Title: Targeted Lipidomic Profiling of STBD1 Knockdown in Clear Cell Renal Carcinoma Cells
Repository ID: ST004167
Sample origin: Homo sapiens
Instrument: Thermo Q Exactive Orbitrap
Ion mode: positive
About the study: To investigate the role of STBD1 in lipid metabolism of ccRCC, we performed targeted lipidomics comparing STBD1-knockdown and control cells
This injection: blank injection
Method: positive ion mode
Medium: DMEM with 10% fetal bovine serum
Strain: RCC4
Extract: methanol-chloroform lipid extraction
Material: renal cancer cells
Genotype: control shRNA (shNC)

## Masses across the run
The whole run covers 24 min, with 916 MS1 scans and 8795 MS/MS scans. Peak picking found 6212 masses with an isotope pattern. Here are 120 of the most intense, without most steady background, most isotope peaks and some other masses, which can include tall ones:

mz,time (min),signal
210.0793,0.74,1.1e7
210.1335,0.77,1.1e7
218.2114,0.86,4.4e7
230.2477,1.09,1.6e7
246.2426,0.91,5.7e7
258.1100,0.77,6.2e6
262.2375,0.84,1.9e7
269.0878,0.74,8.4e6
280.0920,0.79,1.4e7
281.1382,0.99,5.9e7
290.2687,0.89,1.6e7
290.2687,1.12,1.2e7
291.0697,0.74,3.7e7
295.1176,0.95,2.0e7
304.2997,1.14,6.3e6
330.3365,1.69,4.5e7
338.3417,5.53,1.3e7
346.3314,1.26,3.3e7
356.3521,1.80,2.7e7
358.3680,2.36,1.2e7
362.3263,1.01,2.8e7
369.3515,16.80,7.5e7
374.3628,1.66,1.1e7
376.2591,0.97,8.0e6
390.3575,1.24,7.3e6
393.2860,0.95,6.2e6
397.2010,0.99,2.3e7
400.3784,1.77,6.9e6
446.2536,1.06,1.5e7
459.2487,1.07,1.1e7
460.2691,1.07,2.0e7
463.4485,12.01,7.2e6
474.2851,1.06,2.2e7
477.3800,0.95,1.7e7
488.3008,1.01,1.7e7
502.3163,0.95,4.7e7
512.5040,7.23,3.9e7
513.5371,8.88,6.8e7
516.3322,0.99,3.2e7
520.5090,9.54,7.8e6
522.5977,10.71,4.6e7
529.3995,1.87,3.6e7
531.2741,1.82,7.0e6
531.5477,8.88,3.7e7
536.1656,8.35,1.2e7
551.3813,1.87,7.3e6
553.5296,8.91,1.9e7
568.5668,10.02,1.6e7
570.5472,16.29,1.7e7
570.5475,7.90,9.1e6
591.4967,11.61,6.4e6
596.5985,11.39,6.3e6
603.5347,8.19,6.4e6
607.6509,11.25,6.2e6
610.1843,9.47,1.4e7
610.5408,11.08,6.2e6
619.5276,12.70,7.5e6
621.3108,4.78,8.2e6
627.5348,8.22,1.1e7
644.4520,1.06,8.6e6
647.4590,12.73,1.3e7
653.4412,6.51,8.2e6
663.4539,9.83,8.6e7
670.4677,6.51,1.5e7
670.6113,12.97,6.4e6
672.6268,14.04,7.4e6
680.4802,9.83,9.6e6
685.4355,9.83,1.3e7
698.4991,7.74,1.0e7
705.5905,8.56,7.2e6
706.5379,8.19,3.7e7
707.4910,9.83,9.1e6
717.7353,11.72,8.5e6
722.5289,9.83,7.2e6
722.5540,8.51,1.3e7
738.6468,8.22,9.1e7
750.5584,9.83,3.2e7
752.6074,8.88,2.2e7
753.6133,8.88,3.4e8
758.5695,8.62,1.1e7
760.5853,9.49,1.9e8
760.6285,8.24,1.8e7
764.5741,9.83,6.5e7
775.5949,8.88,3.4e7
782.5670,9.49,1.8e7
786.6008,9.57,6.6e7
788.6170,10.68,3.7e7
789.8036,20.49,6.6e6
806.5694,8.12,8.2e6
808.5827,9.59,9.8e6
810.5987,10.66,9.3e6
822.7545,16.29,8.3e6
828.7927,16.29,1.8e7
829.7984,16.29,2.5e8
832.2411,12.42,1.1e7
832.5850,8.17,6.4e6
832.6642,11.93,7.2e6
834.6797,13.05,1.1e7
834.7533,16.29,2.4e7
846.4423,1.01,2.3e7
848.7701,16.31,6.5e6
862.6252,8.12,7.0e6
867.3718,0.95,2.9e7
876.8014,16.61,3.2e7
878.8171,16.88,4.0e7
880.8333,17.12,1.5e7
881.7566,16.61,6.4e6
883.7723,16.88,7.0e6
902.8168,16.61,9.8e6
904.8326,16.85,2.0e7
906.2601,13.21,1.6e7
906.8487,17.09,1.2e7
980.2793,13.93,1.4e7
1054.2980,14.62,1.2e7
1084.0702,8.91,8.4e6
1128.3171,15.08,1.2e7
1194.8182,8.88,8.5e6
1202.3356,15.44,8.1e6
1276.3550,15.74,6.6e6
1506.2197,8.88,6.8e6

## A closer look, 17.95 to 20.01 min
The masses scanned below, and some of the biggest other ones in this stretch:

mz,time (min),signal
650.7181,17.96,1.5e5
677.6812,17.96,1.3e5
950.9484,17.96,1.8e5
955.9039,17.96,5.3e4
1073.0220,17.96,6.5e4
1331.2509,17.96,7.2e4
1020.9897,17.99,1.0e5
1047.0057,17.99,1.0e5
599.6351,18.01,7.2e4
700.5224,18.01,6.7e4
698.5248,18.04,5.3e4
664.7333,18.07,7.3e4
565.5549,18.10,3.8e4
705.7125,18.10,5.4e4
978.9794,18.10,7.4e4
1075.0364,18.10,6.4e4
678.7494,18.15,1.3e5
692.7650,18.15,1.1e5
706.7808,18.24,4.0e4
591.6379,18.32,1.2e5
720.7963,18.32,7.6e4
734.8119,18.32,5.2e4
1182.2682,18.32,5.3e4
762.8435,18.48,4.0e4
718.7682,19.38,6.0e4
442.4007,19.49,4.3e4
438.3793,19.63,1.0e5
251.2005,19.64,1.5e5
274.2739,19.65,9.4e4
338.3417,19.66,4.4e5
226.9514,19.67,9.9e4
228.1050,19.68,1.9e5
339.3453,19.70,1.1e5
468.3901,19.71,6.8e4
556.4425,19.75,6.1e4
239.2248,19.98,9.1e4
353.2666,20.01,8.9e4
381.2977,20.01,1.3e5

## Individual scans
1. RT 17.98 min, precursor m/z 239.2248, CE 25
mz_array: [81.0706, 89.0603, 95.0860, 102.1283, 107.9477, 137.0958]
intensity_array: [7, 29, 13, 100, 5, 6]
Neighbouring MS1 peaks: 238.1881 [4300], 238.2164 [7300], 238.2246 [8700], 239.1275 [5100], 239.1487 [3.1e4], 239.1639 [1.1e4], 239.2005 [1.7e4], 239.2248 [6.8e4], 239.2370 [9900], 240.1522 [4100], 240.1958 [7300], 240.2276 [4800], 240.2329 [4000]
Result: Fragments with one fitting formula: 102.1283 C6H16N+. The spectrum may be mixed.

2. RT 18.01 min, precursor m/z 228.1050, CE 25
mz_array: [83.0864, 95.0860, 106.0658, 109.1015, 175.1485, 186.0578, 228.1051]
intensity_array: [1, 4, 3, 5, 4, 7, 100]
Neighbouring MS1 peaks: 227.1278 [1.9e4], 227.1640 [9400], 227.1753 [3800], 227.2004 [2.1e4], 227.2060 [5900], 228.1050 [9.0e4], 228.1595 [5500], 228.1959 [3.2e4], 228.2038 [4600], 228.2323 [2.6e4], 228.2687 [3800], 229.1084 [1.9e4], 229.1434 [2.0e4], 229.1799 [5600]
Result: Precursor loses C3H6 to 186.0578. Fragments with one fitting formula: 109.1015 C8H13+, 106.0658 C7H8N+, 95.0860 C7H11+, 83.0864 C6H11+.

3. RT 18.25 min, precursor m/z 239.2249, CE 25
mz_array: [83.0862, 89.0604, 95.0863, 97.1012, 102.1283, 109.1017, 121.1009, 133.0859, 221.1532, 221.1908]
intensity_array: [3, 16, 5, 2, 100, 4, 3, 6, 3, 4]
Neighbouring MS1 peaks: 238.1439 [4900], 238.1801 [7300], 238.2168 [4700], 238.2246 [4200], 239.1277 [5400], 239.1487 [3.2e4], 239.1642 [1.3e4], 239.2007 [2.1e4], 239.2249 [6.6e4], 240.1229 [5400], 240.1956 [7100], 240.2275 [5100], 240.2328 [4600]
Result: Fragments with one fitting formula: 102.1283 C6H16N+. The spectrum may be mixed.

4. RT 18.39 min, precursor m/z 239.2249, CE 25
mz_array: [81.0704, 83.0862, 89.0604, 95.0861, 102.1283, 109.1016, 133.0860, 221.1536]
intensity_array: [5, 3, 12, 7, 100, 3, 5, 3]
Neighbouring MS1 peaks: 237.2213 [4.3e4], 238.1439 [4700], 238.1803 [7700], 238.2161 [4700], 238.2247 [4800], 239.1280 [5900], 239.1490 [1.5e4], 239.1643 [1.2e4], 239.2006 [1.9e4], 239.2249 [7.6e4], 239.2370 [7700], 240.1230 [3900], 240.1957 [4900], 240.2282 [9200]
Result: Fragments with one fitting formula: 102.1283 C6H16N+.

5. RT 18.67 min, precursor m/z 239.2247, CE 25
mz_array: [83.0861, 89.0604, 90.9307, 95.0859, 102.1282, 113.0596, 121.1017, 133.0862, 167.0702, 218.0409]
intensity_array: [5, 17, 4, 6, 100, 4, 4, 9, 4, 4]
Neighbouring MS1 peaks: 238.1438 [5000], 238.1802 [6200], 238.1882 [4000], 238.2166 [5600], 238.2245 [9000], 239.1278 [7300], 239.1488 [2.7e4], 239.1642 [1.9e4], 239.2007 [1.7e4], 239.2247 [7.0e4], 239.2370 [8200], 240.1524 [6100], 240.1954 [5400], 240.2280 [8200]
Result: Fragments with one fitting formula: 102.1282 C6H16N+. The spectrum may be mixed.

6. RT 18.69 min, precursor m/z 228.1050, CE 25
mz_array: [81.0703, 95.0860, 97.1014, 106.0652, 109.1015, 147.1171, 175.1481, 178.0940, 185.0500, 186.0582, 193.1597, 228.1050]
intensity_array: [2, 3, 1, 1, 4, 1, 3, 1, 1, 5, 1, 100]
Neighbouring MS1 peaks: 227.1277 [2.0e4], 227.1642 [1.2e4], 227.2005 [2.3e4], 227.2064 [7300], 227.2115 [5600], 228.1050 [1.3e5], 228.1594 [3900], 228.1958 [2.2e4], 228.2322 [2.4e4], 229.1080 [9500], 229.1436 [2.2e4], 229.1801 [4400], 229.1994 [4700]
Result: Precursor loses C3H6 to 186.0582. Fragments with one fitting formula: 109.1015 C8H13+, 106.0652 C7H8N+, 97.1014 C7H13+, 95.0860 C7H11+, 81.0703 C6H9+.

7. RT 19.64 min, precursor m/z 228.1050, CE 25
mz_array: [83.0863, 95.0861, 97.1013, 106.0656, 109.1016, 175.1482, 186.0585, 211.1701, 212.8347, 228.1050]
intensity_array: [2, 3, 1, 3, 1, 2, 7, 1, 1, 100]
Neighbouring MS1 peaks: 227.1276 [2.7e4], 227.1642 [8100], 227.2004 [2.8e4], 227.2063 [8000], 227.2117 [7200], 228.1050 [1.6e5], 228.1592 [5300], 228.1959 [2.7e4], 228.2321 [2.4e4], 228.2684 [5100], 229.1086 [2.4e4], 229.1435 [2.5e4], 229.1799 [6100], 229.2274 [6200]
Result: Precursor loses C3H6 to 186.0585. Fragments with one fitting formula: 109.1016 C8H13+, 106.0656 C7H8N+, 97.1013 C7H13+, 95.0861 C7H11+, 83.0863 C6H11+.

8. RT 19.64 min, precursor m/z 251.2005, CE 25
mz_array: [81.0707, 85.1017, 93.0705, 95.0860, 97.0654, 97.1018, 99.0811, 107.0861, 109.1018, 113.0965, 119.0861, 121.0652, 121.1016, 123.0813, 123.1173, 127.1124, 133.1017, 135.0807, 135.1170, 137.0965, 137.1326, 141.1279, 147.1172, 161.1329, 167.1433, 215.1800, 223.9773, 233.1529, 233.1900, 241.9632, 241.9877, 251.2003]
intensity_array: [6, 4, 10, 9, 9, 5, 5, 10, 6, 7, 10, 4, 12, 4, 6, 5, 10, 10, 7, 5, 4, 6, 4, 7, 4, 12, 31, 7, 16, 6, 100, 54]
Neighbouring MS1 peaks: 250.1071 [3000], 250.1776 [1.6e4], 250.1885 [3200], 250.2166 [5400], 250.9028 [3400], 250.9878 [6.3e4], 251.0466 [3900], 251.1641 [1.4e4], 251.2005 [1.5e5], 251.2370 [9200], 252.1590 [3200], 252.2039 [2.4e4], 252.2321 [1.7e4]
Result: Precursor loses H2O to 233.1900, 2 H2O to 215.1800. Fragments with one fitting formula: 135.0807 C9H11O+, 121.1016 C9H13+, 119.0861 C9H11+, 107.0861 C8H11+, 93.0705 C7H9+.

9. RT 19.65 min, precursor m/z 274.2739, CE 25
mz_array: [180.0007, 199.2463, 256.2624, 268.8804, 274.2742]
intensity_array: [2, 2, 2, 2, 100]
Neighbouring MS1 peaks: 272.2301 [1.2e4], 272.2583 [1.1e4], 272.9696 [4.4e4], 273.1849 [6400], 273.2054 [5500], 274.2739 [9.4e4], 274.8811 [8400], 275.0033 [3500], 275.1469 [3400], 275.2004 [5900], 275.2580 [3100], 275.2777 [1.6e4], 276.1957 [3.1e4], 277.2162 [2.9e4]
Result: Tentative composition C16H36NO2+. This scan alone may not settle the call.

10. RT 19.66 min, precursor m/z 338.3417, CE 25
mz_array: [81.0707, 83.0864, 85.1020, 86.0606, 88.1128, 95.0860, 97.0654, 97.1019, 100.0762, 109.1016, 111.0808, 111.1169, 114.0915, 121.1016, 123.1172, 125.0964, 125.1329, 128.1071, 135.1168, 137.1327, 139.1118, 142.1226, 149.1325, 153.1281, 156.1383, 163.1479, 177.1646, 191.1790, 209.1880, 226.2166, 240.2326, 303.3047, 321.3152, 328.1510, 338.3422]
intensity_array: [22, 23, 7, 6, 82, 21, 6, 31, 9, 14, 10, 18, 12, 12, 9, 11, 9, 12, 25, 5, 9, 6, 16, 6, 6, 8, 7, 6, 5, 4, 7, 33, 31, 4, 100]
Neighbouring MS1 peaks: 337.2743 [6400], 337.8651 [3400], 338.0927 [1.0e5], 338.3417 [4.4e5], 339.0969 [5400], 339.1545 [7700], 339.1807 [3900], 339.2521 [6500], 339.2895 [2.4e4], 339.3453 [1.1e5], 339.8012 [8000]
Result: Ion C22H44NO+, likely [M+H]+ of C22H43NO; structure open. (p = 0.94) Class: Fatty Acyls.

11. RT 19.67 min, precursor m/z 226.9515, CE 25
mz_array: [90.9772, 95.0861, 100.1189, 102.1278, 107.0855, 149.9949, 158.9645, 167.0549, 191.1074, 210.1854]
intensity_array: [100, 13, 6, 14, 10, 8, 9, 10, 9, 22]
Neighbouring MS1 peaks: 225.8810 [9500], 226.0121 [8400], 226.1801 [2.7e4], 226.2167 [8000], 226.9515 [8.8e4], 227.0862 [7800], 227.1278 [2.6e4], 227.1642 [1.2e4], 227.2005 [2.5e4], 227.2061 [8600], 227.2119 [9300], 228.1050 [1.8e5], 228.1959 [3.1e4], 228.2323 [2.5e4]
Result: Reads as salt cluster ion. (p = 0.97) The spectrum may be mixed.

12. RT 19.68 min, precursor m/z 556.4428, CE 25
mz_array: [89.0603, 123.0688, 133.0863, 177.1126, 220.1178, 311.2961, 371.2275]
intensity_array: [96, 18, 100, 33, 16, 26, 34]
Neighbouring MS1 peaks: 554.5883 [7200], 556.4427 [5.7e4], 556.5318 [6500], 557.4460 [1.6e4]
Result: Likely Octaethylene glycol monododecyl ether, CCCCCCCCCCCCOCCOCCOCCOCCOCCOCCOCCOCCO or a close isomer (C28H58O9, [M+NH4]+). (p = 0.74) Class: Organooxygen compounds.

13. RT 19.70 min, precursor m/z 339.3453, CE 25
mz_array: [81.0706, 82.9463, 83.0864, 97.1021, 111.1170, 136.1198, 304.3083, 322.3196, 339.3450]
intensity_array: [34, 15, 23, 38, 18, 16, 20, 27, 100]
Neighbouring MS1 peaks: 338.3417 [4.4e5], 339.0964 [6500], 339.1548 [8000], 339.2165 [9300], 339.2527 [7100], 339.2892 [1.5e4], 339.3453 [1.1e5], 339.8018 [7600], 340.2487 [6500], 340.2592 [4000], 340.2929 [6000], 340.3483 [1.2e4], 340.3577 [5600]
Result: Precursor loses NH3 to 322.3196. Ion formula C22H44NO+; adduct and structure open. (p = 0.98) Class: Fatty Acyls. The selected precursor is its M+1 isotope peak.

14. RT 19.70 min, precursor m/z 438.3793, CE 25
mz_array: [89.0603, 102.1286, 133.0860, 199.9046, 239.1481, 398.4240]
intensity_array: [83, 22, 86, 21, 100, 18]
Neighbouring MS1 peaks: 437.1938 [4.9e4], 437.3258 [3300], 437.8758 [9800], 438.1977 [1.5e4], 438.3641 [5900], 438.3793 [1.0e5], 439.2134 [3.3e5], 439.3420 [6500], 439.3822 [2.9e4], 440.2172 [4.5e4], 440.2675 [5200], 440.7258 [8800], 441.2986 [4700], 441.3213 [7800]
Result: Ion formula C23H52NO6+; adduct and structure open. (p = 0.96) Class: Organooxygen compounds.

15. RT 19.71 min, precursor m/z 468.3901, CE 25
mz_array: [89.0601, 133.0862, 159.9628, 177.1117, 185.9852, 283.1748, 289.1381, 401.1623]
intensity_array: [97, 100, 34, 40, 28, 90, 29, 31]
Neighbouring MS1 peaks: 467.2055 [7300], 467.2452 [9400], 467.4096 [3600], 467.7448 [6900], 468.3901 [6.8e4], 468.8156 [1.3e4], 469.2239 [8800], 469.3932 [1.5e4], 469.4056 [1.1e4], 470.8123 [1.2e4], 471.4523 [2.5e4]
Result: Tentative composition C24H54NO7+. This scan alone may not settle the call.

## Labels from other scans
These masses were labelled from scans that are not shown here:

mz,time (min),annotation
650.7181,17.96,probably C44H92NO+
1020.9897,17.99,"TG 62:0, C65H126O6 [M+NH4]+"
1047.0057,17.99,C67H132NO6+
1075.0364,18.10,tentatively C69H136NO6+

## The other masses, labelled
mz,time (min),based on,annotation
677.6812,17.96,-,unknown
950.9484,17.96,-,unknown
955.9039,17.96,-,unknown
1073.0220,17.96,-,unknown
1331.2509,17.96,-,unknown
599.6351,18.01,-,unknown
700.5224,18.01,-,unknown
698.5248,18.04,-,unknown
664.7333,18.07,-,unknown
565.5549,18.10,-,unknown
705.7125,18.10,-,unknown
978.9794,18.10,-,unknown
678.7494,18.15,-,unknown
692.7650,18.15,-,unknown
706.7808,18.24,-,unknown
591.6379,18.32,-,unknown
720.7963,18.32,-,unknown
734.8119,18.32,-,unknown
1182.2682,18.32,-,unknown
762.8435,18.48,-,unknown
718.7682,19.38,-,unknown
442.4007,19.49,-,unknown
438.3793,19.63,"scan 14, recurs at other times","C23H52NO6+ (perhaps background, or a peak's tail)"
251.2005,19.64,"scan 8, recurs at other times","unknown (perhaps background, or a peak's tail)"
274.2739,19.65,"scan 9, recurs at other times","tentatively C16H36NO2+ (perhaps background, or a peak's tail)"
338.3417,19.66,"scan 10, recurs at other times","probably C22H43NO [M+H]+ (perhaps background, or a peak's tail)"
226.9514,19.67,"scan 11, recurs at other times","probably a salt cluster ion (perhaps background, or a peak's tail)"
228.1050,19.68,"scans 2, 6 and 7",unknown
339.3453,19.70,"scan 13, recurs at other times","perhaps an isotope peak of C22H44NO+ (perhaps background, or a peak's tail)"
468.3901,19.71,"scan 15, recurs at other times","tentatively C24H54NO7+ (perhaps background, or a peak's tail)"
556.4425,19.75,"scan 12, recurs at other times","likely Octaethylene glycol monododecyl ether or an isomer, C28H58O9 [M+NH4]+, usually a lab contaminant (perhaps background, or a peak's tail)"
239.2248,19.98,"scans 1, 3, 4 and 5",unknown
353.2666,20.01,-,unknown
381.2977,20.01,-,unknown